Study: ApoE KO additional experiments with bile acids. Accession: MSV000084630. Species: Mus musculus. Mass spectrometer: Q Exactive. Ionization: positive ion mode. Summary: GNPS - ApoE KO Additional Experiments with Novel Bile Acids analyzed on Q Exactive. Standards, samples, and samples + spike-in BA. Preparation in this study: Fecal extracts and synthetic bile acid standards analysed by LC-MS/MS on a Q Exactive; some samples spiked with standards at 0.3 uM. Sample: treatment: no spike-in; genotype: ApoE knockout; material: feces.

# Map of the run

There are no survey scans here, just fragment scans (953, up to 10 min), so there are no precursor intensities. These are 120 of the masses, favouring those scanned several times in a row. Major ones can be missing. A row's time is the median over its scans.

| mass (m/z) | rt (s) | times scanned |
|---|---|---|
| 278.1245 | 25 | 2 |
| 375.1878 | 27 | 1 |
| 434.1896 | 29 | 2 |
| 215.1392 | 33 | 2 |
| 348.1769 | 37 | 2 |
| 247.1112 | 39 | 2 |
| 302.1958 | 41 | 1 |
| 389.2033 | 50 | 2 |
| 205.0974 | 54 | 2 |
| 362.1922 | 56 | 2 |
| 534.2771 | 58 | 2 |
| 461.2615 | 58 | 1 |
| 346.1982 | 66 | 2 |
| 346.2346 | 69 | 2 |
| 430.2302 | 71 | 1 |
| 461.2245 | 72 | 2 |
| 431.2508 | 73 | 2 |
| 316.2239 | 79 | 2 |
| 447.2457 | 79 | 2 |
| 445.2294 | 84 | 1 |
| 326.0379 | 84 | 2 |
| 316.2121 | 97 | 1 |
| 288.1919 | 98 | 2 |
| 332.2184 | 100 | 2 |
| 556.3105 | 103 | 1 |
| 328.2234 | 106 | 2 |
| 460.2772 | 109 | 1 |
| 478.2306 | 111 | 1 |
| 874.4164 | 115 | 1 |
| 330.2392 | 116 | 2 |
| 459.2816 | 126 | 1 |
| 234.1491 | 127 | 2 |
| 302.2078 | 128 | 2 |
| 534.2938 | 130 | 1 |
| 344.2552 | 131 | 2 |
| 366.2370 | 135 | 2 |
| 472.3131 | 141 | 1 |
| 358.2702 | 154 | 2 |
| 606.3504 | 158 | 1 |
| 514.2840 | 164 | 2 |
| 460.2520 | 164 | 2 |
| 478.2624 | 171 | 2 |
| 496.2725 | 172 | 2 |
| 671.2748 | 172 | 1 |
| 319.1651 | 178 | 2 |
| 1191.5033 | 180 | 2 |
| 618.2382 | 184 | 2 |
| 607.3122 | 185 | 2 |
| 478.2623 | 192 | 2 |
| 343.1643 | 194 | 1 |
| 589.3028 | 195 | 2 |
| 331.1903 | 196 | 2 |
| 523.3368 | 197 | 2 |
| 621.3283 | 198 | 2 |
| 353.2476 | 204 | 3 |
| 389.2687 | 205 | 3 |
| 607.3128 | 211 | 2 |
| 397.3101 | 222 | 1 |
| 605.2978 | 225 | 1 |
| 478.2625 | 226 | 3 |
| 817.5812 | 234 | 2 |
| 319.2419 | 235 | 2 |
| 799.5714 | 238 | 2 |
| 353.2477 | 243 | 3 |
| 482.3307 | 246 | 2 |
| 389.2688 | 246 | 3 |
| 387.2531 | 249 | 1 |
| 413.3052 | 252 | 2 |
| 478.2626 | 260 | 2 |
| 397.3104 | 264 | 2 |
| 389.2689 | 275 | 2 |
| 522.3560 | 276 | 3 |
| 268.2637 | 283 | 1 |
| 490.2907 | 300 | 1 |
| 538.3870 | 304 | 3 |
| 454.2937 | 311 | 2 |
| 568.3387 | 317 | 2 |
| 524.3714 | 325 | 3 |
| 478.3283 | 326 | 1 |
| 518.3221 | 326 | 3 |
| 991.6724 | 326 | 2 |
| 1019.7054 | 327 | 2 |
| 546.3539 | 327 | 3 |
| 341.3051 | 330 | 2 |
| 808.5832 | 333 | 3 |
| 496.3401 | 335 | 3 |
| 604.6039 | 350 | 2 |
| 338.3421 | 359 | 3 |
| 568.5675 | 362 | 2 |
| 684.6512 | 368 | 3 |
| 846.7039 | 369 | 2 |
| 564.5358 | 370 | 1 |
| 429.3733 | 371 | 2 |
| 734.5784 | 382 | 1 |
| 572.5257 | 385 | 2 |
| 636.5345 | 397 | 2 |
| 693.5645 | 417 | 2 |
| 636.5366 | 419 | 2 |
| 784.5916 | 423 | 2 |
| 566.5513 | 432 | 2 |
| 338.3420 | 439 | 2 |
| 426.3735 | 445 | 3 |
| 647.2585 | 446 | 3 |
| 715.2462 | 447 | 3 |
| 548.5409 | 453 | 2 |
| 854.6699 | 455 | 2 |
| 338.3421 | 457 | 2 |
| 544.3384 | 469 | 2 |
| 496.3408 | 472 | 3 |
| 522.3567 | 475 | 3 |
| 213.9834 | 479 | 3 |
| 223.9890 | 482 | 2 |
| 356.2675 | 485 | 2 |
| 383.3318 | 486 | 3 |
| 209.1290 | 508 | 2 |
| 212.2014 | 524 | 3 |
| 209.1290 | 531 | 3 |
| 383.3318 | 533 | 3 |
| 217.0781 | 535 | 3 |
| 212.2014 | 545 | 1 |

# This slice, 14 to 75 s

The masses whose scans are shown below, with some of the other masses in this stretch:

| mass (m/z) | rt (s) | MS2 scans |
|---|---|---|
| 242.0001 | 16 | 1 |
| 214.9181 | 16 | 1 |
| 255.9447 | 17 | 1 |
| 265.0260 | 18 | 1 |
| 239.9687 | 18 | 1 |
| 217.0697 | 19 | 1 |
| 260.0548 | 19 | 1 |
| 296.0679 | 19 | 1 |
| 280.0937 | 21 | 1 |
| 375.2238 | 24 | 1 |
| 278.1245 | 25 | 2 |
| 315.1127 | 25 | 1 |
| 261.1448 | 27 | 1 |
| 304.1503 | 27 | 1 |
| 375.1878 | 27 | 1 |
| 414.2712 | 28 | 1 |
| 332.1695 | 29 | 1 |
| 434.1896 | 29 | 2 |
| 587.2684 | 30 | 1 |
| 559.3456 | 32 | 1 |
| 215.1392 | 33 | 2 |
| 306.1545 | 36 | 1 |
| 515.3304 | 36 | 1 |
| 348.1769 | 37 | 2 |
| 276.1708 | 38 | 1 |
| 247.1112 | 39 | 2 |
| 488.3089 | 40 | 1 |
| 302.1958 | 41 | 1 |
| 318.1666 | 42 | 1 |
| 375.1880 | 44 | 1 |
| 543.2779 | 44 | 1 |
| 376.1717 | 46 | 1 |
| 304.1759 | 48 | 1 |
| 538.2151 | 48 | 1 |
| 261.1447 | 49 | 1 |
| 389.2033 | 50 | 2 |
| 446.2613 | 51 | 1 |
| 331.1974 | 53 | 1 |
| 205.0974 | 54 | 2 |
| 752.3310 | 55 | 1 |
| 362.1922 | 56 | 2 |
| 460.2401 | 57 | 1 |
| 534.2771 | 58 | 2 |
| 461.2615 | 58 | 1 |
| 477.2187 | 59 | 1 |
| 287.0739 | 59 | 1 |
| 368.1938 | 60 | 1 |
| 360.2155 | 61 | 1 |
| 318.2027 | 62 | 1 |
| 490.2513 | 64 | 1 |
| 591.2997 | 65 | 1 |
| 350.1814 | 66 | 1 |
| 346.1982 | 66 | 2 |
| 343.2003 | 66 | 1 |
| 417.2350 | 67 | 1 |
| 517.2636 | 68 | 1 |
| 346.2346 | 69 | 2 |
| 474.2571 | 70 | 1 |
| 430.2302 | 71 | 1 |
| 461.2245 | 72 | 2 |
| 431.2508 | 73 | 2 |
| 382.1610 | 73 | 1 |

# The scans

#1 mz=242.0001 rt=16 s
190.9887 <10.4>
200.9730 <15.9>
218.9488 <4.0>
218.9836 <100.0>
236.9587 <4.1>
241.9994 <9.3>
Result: Reads as inorganic or metal-containing ion. (p = 0.80)

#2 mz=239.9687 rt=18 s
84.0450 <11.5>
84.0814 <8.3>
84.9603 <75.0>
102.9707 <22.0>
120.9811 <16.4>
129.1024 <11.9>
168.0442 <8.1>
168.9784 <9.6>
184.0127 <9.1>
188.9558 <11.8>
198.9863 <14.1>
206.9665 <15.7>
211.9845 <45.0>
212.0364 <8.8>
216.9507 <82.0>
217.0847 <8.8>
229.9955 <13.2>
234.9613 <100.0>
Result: Reads as inorganic or metal-containing ion. (p = 0.80)

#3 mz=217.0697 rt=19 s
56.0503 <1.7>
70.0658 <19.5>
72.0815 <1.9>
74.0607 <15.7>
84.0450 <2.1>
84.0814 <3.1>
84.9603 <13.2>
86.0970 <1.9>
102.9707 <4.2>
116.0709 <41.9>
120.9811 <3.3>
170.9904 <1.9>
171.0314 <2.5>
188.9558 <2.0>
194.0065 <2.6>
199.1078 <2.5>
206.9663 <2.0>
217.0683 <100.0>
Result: Small ions: 74.0607 C3H8NO+, 70.0658 C4H8N+. Commonly read as 70.0658 (proline immonium), though other structures fit.

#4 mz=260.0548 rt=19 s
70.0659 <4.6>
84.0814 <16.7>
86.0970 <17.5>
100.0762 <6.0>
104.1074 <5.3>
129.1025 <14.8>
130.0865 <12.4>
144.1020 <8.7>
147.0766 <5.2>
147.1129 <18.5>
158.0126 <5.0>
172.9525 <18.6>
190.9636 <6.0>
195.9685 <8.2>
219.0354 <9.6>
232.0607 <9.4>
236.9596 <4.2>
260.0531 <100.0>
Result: Neutral losses: CO to 232.0607. Small ions: 104.1074 C5H14NO+, 100.0762 C5H10NO+, 70.0659 C4H8N+. Commonly read as 104.1074 (choline), 70.0659 (proline immonium), though other structures fit.

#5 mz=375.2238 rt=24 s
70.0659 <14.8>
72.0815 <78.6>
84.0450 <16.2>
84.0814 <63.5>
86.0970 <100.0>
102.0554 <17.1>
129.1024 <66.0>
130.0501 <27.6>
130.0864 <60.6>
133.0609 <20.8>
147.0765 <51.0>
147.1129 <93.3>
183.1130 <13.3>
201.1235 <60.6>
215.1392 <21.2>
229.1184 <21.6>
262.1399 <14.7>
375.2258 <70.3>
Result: Likely formula C16H30N4O6 ([M+H]+, ion C16H31N4O6+). (p = 0.89). Likely class: Polypeptides.
Fragment ions: 375.2258 C16H31N4O6+ (precursor); 262.1399 C10H20N3O5+ (loss of C6H11NO); 229.1184 C10H17N2O4+ (loss of C6H14N2O2); 215.1392 C10H19N2O3+ (loss of C6H12N2O3); 201.1235 C9H17N2O3+ (loss of C7H14N2O3); 183.1130 C9H15N2O2+ (loss of C7H16N2O4); 147.1129 C6H15N2O2+; 147.0765 C5H11N2O3+; 133.0609 C4H9N2O3+; 130.0864 C6H12NO2+; 130.0501 C5H8NO3+; 129.1024 C6H13N2O+; 102.0554 C4H8NO2+; 86.0970 C5H12N+; 84.0814 C5H10N+; 84.0450 C4H6NO+; 72.0815 C4H10N+; 70.0659 C4H8N+
Ranked candidates for C16H30N4O6 [M+H]+: aspartylleucyllysine, CC(C)CC(NC(=O)C(N)CC(=O)O)C(=O)NC(CCCCN)C(=O)O 0.27; aspartylisoleucyllysine, CCC(C)C(NC(=O)C(N)CC(=O)O)C(=O)NC(CCCCN)C(=O)O 0.06; leucylaspartyllysine, CC(C)CC(N)C(=O)NC(CC(=O)O)C(=O)NC(CCCCN)C(=O)O 0.04; something else 0.63

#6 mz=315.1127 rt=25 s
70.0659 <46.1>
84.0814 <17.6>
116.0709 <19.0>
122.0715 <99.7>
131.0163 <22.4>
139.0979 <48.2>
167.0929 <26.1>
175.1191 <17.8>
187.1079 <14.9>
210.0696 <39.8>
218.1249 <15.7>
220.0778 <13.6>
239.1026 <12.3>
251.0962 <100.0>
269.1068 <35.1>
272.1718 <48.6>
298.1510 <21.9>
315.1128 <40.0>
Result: Neutral losses: CH2O2 to 269.1068, CH2O2 + H2O to 251.0962. Small ions: 167.0929 C7H11N4O+, 139.0979 C6H11N4+, 122.0715 C6H8N3+, 116.0709 C5H10NO2+, 84.0814 C5H10N+, 70.0659 C4H8N+. Commonly read as 84.0814 (lysine or pipecolate immonium), 70.0659 (proline immonium), though other structures fit.

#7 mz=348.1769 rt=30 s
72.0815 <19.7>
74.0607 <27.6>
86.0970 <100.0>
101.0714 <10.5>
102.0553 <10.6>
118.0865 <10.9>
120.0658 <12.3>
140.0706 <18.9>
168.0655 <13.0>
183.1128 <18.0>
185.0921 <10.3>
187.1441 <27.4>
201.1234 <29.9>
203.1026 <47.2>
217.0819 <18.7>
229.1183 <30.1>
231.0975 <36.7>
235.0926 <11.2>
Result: Likely formula C14H25N3O7 ([M+H]+, ion C14H26N3O7+). (p = 0.99).
Fragment ions: 235.0926 C8H15N2O6+ (loss of C6H11NO); 231.0975 C9H15N2O5+ (loss of C5H11NO2); 229.1183 C10H17N2O4+ (loss of C4H9NO3); 217.0819 C8H13N2O5+ (loss of C6H13NO2); 203.1026 C8H15N2O4+ (loss of C6H11NO3); 201.1234 C9H17N2O3+ (loss of C5H9NO4); 187.1441 C9H19N2O2+ (loss of C5H7NO5); 185.0921 C8H13N2O3+ (loss of C6H13NO4); 183.1128 C9H15N2O2+ (loss of C5H11NO5); 168.0655 C8H10NO3+ (loss of C6H16N2O4); 140.0706 C7H10NO2+; 120.0658 C4H10NO3+; 118.0865 C5H12NO2+; 102.0553 C4H8NO2+; 101.0714 C4H9N2O+; 86.0970 C5H12N+; 74.0607 C3H8NO+; 72.0815 C4H10N+
Ranked candidates for C14H25N3O7 [M+H]+: Thr-Glu-Val, CC(C)C(NC(=O)C(CCC(=O)O)NC(=O)C(N)C(C)O)C(=O)O 0.16; Ile-Asp-Thr, CCC(C)C(N)C(=O)NC(CC(=O)O)C(=O)NC(C(=O)O)C(C)O 0.03; something else 0.81

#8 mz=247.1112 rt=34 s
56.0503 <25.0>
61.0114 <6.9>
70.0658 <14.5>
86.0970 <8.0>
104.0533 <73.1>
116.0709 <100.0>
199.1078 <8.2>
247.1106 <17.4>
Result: [M+H]+ of C10H18N2O3S; probably Methionylproline, CSCCC(N)C(=O)N1CCCC1C(=O)O or a near isomer. (p = 0.76). Likely class: Carboxylic acids and derivatives.
Fragment ions: 247.1106 C10H19N2O3S+ (precursor); 199.1078 C9H15N2O3+ (loss of CH4S); 116.0709 C5H10NO2+ (loss of C5H9NOS); 104.0533 C4H10NS+ (loss of C6H9NO3); 86.0970 C5H12N+ (loss of C5H7NO3S); 70.0658 C4H8N+ (loss of C6H11NO3S); 61.0114 C2H5S+ (loss of C8H14N2O3); 56.0503 C3H6N+ (loss of C7H13NO3S)

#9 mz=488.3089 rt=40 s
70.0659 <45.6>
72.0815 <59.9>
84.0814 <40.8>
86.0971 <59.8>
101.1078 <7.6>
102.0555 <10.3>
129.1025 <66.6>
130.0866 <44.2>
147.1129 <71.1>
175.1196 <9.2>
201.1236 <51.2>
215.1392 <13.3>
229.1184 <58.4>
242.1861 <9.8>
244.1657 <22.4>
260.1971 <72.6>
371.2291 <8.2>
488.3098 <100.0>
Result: Likely formula C22H41N5O7 ([M+H]+, ion C22H42N5O7+). (p = 0.86).
Fragment ions: 488.3098 C22H42N5O7+ (precursor); 371.2291 C17H31N4O5+ (loss of C5H11NO2); 260.1971 C12H26N3O3+; 244.1657 C11H22N3O3+; 242.1861 C12H24N3O2+; 229.1184 C10H17N2O4+; 215.1392 C10H19N2O3+; 201.1236 C9H17N2O3+; 175.1196 C6H15N4O2+; 147.1129 C6H15N2O2+; 130.0866 C6H12NO2+; 129.1025 C6H13N2O+; 102.0555 C4H8NO2+; 101.1078 C5H13N2+; 86.0971 C5H12N+; 84.0814 C5H10N+; 72.0815 C4H10N+; 70.0659 C4H8N+
Ranked candidates for C22H41N5O7 [M+H]+: CC(C)CC(NC(=O)C(N)CCC(=O)O)C(=O)NC(C(=O)NC(CCCCN)C(=O)O)C(C)C (in silico) 0.05; CCC(C)C(NC(=O)C(N)CCC(=O)O)C(=O)NC(C(=O)NC(CCCCN)C(=O)O)C(C)C (in silico) 0.03; CC(C)CC(N)C(=O)NC(CCC(=O)O)C(=O)NC(C(=O)NC(CCCCN)C(=O)O)C(C)C (in silico) 0.03; something else 0.89

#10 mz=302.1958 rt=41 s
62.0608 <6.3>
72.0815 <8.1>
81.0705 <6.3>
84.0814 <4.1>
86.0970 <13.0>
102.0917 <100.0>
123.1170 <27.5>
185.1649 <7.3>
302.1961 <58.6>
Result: Likely formula C15H27NO5 ([M+H]+, ion C15H28NO5+). (p = 0.71).
Fragment ions: 302.1961 C15H28NO5+ (precursor); 123.1170 C9H15+ (loss of C6H13NO5); 102.0917 C5H12NO+; 86.0970 C5H12N+; 84.0814 C5H10N+; 81.0705 C6H9+; 72.0815 C4H10N+; 62.0608 C2H8NO+
Ranked candidates for C15H27NO5 [M+H]+: CC1(C)CC(OC(=O)CCC(=O)O)CC(C)(C)N1CCO 0.18; CCON1C(C)(C)CC(OC(=O)CCC(=O)O)CC1(C)C 0.05; something else 0.77

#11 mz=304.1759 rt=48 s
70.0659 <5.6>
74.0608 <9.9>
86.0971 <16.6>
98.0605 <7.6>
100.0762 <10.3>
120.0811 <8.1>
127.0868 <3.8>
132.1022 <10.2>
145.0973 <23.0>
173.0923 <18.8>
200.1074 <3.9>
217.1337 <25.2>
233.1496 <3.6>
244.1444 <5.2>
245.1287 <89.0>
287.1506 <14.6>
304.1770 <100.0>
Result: Ion formula probably C15H22N5O2+. (p = 0.71).
Fragment ions: 304.1770 C15H22N5O2+ (precursor); 287.1506 C15H19N4O2+ (loss of NH3); 245.1287 C14H17N2O2+ (loss of CH5N3); 244.1444 C14H18N3O+ (loss of CH4N2O); 217.1337 C13H17N2O+ (loss of C2H5N3O); 200.1074 C13H14NO+ (loss of C2H8N4O); 145.0973 C6H13N2O2+ (loss of C9H9N3); 132.1022 C6H14NO2+ (loss of C9H8N4); 127.0868 C6H11N2O+ (loss of C9H11N3O); 120.0811 C8H10N+ (loss of C7H12N4O2); 100.0762 C5H10NO+; 98.0605 C5H8NO+; 86.0971 C5H12N+; 74.0608 C3H8NO+; 70.0659 C4H8N+

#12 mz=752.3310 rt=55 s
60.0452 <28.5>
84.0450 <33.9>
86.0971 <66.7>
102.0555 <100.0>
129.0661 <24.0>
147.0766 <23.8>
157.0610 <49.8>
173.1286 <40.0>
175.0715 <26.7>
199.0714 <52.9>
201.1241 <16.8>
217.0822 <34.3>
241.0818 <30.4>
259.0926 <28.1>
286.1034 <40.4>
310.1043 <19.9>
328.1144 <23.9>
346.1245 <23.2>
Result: Ion formula probably C29H50N7O16+. (p = 0.62).
Fragment ions: 328.1144 C13H18N3O7+; 286.1034 C11H16N3O6+; 259.0926 C10H15N2O6+; 241.0818 C10H13N2O5+; 217.0822 C8H13N2O5+; 201.1241 C9H17N2O3+; 199.0714 C8H11N2O4+; 175.0715 C6H11N2O4+; 173.1286 C8H17N2O2+; 157.0610 C6H9N2O3+; 147.0766 C5H11N2O3+; 129.0661 C5H9N2O2+; 102.0555 C4H8NO2+; 86.0971 C5H12N+; 84.0450 C4H6NO+; 60.0452 C2H6NO+

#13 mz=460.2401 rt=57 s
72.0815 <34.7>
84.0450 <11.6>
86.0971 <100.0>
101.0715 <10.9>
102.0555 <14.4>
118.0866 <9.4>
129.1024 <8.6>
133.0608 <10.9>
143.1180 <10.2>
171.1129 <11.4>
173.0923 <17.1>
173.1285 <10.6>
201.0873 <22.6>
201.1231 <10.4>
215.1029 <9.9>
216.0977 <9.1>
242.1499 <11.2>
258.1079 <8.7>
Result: Likely formula C19H33N5O8 ([M+H]+, ion C19H34N5O8+). (p = 0.83).
Fragment ions: 258.1079 C10H16N3O5+; 242.1499 C11H20N3O3+; 216.0977 C8H14N3O4+; 215.1029 C9H15N2O4+; 201.1231 C9H17N2O3+; 201.0873 C8H13N2O4+; 173.1285 C8H17N2O2+; 173.0923 C7H13N2O3+; 171.1129 C8H15N2O2+; 143.1180 C7H15N2O+; 133.0608 C4H9N2O3+; 129.1024 C6H13N2O+; 118.0866 C5H12NO2+; 102.0555 C4H8NO2+; 101.0715 C4H9N2O+; 86.0971 C5H12N+; 84.0450 C4H6NO+; 72.0815 C4H10N+

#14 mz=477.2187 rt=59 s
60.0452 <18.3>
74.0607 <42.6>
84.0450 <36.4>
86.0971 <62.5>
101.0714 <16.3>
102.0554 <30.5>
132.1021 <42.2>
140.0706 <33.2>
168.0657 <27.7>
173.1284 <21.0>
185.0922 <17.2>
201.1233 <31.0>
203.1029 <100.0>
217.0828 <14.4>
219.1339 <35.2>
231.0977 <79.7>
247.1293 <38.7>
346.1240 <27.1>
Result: Likely formula C19H32N4O10 ([M+H]+, ion C19H33N4O10+). (p = 0.78).
Fragment ions: 346.1240 C13H20N3O8+ (loss of C6H13NO2); 247.1293 C10H19N2O5+; 231.0977 C9H15N2O5+; 219.1339 C9H19N2O4+; 217.0828 C8H13N2O5+; 203.1029 C8H15N2O4+; 201.1233 C9H17N2O3+; 185.0922 C8H13N2O3+; 173.1284 C8H17N2O2+; 168.0657 C8H10NO3+; 140.0706 C7H10NO2+; 132.1021 C6H14NO2+; 102.0554 C4H8NO2+; 101.0714 C4H9N2O+; 86.0971 C5H12N+; 84.0450 C4H6NO+; 74.0607 C3H8NO+; 60.0452 C2H6NO+

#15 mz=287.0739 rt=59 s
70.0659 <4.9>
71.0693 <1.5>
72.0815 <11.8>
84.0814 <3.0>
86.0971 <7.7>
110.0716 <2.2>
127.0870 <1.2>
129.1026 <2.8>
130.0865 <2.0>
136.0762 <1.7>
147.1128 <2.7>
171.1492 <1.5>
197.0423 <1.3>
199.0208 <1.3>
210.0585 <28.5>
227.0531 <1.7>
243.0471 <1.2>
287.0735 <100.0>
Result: Small ions: 136.0762 C8H10NO+, 110.0716 C5H8N3+, 86.0971 C5H12N+, 84.0814 C5H10N+, 72.0815 C4H10N+, 70.0659 C4H8N+. Commonly read as 86.0971 (leucine or isoleucine immonium), 70.0659 (proline immonium), though other structures fit.

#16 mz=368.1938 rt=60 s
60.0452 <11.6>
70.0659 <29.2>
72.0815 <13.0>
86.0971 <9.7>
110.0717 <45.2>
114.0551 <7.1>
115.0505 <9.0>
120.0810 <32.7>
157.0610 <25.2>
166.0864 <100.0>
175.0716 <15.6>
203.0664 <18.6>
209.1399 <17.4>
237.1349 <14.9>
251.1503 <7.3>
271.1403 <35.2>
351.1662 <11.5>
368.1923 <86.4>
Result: Ion formula probably C16H26N5O5+. (p = 0.54).
Fragment ions: 368.1923 C16H26N5O5+ (precursor); 351.1662 C16H23N4O5+ (loss of NH3); 271.1403 C11H19N4O4+ (loss of C5H7NO); 251.1503 C12H19N4O2+ (loss of C4H7NO3); 237.1349 C11H17N4O2+ (loss of C5H9NO3); 209.1399 C10H17N4O+ (loss of C6H9NO4); 203.0664 C7H11N2O5+ (loss of C9H15N3); 175.0716 C6H11N2O4+ (loss of C10H15N3O); 166.0864 C9H12NO2+; 157.0610 C6H9N2O3+; 120.0810 C8H10N+; 115.0505 C4H7N2O2+; 114.0551 C5H8NO2+; 110.0717 C5H8N3+; 86.0971 C5H12N+; 72.0815 C4H10N+; 70.0659 C4H8N+; 60.0452 C2H6NO+

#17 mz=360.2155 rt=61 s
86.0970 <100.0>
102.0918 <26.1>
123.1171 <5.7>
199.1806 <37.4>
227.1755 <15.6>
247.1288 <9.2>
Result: Likely formula C16H29N3O6 ([M+H]+, ion C16H30N3O6+). (p = 0.98).
Fragment ions: 247.1288 C10H19N2O5+ (loss of C6H11NO); 227.1755 C12H23N2O2+ (loss of C4H7NO4); 199.1806 C11H23N2O+ (loss of C5H7NO5); 123.1171 C9H15+; 102.0918 C5H12NO+; 86.0970 C5H12N+
Ranked candidates for C16H29N3O6 [M+H]+: Ile-Ile-Asp, CCC(C)C(N)C(=O)NC(C(=O)NC(CC(=O)O)C(=O)O)C(C)CC 0.11; Ile-Leu-Asp, CCC(C)C(N)C(=O)NC(CC(C)C)C(=O)NC(CC(=O)O)C(=O)O 0.09; Leu-Ile-Asp, CCC(C)C(NC(=O)C(N)CC(C)C)C(=O)NC(CC(=O)O)C(=O)O 0.08; Leu-Leu-Asp, CC(C)CC(N)C(=O)NC(CC(C)C)C(=O)NC(CC(=O)O)C(=O)O 0.06; something else 0.66

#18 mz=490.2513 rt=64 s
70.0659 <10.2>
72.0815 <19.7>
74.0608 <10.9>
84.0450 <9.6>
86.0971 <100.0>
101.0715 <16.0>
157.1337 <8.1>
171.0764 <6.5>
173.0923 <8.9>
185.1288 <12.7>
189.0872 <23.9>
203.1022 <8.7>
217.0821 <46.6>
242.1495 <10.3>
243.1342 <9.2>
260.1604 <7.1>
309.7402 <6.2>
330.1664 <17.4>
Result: Ion formula probably C20H36N5O9+. (p = 0.54).
Fragment ions: 330.1664 C14H24N3O6+ (loss of C6H12N2O3); 260.1604 C11H22N3O4+; 243.1342 C11H19N2O4+; 242.1495 C11H20N3O3+; 217.0821 C8H13N2O5+; 203.1022 C8H15N2O4+; 189.0872 C7H13N2O4+; 185.1288 C9H17N2O2+; 173.0923 C7H13N2O3+; 171.0764 C7H11N2O3+; 157.1337 C8H17N2O+; 101.0715 C4H9N2O+; 86.0971 C5H12N+; 84.0450 C4H6NO+; 74.0608 C3H8NO+; 72.0815 C4H10N+; 70.0659 C4H8N+

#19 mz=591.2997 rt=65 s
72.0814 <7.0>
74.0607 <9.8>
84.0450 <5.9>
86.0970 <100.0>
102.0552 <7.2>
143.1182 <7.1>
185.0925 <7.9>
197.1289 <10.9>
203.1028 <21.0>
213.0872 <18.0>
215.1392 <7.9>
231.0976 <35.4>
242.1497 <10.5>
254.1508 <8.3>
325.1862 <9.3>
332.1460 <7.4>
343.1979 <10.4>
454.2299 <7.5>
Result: Small ions: 143.1182 C7H15N2O+, 102.0552 C4H8NO2+, 86.0970 C5H12N+, 84.0450 C4H6NO+, 74.0607 C3H8NO+, 72.0814 C4H10N+. Commonly read as 86.0970 (leucine or isoleucine immonium), though other structures fit. Ranked ion formulas (unconfirmed): C24H43N6O11+, score 0.28.

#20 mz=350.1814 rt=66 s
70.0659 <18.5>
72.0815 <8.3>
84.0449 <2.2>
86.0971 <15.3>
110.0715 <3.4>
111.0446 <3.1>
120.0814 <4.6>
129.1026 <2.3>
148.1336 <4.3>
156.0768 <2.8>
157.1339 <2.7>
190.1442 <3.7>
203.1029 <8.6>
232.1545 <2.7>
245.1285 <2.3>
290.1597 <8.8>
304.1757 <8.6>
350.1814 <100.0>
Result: Ion formula probably C15H28NO8+. (p = 0.86).
Fragment ions: 350.1814 C15H28NO8+ (precursor); 304.1757 C14H26NO6+ (loss of CH2O2); 290.1597 C13H24NO6+ (loss of C2H4O2); 232.1545 C11H22NO4+ (loss of C4H6O4); 190.1442 C9H20NO3+ (loss of C6H8O5); 148.1336 C7H18NO2+; 120.0814 C8H10N+; 111.0446 C6H7O2+; 86.0971 C5H12N+; 84.0449 C4H6NO+; 72.0815 C4H10N+; 70.0659 C4H8N+

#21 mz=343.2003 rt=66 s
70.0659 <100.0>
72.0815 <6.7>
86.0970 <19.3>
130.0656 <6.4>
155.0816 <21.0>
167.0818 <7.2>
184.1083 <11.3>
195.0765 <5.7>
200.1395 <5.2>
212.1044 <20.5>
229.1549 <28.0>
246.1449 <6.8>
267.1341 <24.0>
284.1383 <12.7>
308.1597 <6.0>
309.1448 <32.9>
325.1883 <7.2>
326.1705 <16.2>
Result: Small ions: 167.0818 C8H11N2O2+, 155.0816 C7H11N2O2+, 130.0656 C9H8N+, 86.0970 C5H12N+, 72.0815 C4H10N+, 70.0659 C4H8N+. Commonly read as 86.0970 (leucine or isoleucine immonium), 70.0659 (proline immonium), though other structures fit.

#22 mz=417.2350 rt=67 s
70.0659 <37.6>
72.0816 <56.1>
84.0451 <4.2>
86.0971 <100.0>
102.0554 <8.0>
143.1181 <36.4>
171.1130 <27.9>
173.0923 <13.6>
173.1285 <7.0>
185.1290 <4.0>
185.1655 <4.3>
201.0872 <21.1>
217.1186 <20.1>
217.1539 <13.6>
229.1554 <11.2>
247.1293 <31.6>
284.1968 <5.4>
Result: Likely formula C18H32N4O7 ([M+H]+, ion C18H33N4O7+). (p = 0.90).
Fragment ions: 284.1968 C14H26N3O3+ (loss of C4H7NO4); 247.1293 C10H19N2O5+ (loss of C8H14N2O2); 229.1554 C11H21N2O3+ (loss of C7H12N2O4); 217.1186 C9H17N2O4+; 201.0872 C8H13N2O4+; 185.1655 C10H21N2O+; 185.1290 C9H17N2O2+; 173.1285 C8H17N2O2+; 173.0923 C7H13N2O3+; 171.1130 C8H15N2O2+; 143.1181 C7H15N2O+; 102.0554 C4H8NO2+; 86.0971 C5H12N+; 84.0451 C4H6NO+; 72.0816 C4H10N+; 70.0659 C4H8N+

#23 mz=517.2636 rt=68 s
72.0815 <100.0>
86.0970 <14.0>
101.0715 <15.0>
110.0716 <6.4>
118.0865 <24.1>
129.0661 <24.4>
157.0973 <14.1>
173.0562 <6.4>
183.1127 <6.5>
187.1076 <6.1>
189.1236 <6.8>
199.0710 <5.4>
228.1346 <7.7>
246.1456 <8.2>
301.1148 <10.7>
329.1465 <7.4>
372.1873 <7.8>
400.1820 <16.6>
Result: Small ions: 173.0562 C6H9N2O4+, 157.0973 C7H13N2O2+, 129.0661 C5H9N2O2+, 118.0865 C5H12NO2+, 110.0716 C5H8N3+, 101.0715 C4H9N2O+, 86.0970 C5H12N+, 72.0815 C4H10N+.

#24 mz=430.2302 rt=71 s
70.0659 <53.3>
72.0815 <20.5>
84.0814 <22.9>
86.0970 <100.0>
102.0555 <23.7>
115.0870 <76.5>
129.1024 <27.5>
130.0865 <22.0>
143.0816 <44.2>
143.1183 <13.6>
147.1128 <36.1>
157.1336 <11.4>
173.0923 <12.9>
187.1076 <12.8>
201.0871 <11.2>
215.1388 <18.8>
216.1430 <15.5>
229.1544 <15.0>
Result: Small ions: 173.0923 C7H13N2O3+, 157.1336 C8H17N2O+, 147.1128 C6H15N2O2+, 143.1183 C7H15N2O+, 143.0816 C6H11N2O2+, 130.0865 C6H12NO2+, 129.1024 C6H13N2O+, 115.0870 C5H11N2O+, 102.0555 C4H8NO2+, 86.0970 C5H12N+, 84.0814 C5H10N+, 72.0815 C4H10N+, 70.0659 C4H8N+. Commonly read as 86.0970 (leucine or isoleucine immonium), 84.0814 (lysine or pipecolate immonium), 70.0659 (proline immonium), though other structures fit. Ranked ion formulas (unconfirmed): C18H32N5O7+, score 0.17.

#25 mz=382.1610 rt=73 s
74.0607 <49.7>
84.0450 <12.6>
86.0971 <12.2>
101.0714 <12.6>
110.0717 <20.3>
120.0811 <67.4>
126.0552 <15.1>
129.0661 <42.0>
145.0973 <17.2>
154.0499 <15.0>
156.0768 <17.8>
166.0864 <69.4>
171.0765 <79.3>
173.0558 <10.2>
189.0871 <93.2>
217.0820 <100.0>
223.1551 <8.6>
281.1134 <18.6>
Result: Likely formula C17H23N3O7 ([M+H]+, ion C17H24N3O7+). (p = 0.97). Likely class: Polypeptides.
Fragment ions: 281.1134 C13H17N2O5+ (loss of C4H7NO2); 217.0820 C8H13N2O5+ (loss of C9H11NO2); 189.0871 C7H13N2O4+ (loss of C10H11NO3); 173.0558 C6H9N2O4+; 171.0765 C7H11N2O3+; 166.0864 C9H12NO2+; 156.0768 C6H10N3O2+; 154.0499 C7H8NO3+; 145.0973 C6H13N2O2+; 129.0661 C5H9N2O2+; 126.0552 C6H8NO2+; 120.0811 C8H10N+; 110.0717 C5H8N3+; 101.0714 C4H9N2O+; 86.0971 C5H12N+; 84.0450 C4H6NO+; 74.0607 C3H8NO+
Ranked candidates for C17H23N3O7 [M+H]+: Thr-Asp-Phe, CC(O)C(N)C(=O)NC(CC(=O)O)C(=O)NC(Cc1ccccc1)C(=O)O 0.13; Asp-Thr-Phe, CC(O)C(NC(=O)C(N)CC(=O)O)C(=O)NC(Cc1ccccc1)C(=O)O 0.05; something else 0.82

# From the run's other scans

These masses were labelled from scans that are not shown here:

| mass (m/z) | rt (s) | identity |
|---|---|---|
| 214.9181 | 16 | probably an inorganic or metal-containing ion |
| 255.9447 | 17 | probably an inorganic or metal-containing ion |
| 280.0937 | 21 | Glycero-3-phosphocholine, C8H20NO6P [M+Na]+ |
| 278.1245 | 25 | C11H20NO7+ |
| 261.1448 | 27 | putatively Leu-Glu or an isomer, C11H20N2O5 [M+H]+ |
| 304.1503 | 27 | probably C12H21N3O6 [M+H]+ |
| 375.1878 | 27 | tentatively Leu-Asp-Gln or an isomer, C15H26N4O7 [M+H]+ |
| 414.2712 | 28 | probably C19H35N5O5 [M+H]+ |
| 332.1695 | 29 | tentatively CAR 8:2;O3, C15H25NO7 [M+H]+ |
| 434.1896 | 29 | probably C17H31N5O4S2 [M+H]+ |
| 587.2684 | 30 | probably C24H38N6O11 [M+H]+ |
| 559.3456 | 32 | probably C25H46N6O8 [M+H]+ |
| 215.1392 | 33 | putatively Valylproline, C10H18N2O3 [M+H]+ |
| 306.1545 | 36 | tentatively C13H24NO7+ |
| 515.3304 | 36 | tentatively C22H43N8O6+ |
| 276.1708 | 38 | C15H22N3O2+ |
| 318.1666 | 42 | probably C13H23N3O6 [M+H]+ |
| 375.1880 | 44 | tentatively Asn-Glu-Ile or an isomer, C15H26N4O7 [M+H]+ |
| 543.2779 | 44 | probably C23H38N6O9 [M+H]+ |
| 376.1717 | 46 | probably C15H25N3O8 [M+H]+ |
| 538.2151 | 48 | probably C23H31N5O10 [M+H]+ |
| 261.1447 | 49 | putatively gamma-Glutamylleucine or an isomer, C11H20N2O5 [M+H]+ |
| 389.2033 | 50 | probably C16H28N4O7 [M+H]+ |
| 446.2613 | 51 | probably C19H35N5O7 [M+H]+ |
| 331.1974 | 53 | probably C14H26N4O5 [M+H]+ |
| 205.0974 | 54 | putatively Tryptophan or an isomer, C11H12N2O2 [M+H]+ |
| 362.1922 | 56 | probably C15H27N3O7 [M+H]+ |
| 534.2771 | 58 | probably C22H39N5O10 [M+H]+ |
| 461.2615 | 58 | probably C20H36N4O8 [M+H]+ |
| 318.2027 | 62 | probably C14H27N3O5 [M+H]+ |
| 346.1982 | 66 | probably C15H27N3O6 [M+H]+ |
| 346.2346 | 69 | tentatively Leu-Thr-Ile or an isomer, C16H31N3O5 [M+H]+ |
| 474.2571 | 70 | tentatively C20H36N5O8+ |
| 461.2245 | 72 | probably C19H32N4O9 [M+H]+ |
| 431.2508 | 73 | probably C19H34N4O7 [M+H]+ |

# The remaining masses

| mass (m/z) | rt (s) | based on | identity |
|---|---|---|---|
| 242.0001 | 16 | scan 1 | probably an inorganic or metal-containing ion |
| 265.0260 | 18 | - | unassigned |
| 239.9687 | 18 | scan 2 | probably an inorganic or metal-containing ion |
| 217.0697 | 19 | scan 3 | unassigned |
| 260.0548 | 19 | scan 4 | unassigned |
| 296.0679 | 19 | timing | probably [M+K]+ of the molecule that gives 280.0937 (Glycero-3-phosphocholine) |
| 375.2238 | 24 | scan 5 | probably C16H30N4O6 [M+H]+ |
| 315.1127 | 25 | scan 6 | unassigned |
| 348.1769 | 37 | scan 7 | probably C14H25N3O7 [M+H]+ |
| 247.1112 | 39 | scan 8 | likely Methionylproline or an isomer, C10H18N2O3S [M+H]+ |
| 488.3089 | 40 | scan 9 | probably C22H41N5O7 [M+H]+ |
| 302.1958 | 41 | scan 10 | probably C15H27NO5 [M+H]+ |
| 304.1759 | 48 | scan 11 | tentatively C15H22N5O2+ |
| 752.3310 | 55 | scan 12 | tentatively C29H50N7O16+ |
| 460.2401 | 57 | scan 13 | probably C19H33N5O8 [M+H]+ |
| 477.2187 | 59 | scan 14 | probably C19H32N4O10 [M+H]+ |
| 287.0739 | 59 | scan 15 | unassigned |
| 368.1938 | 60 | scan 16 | tentatively C16H26N5O5+ |
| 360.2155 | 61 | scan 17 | probably C16H29N3O6 [M+H]+ |
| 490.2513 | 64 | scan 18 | tentatively C20H36N5O9+ |
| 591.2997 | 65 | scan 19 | unassigned |
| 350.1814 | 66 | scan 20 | tentatively C15H28NO8+ |
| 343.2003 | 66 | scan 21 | unassigned |
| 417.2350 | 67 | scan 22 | probably C18H32N4O7 [M+H]+ |
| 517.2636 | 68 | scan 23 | unassigned |
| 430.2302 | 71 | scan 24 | unassigned |
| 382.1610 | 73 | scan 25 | probably C17H23N3O7 [M+H]+ |

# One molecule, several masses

- At 21 s, 2 masses probably come from one molecule, Glycero-3-phosphocholine (C8H20NO6P): 280.0937 [M+Na]+ and 296.0679 [M+K]+.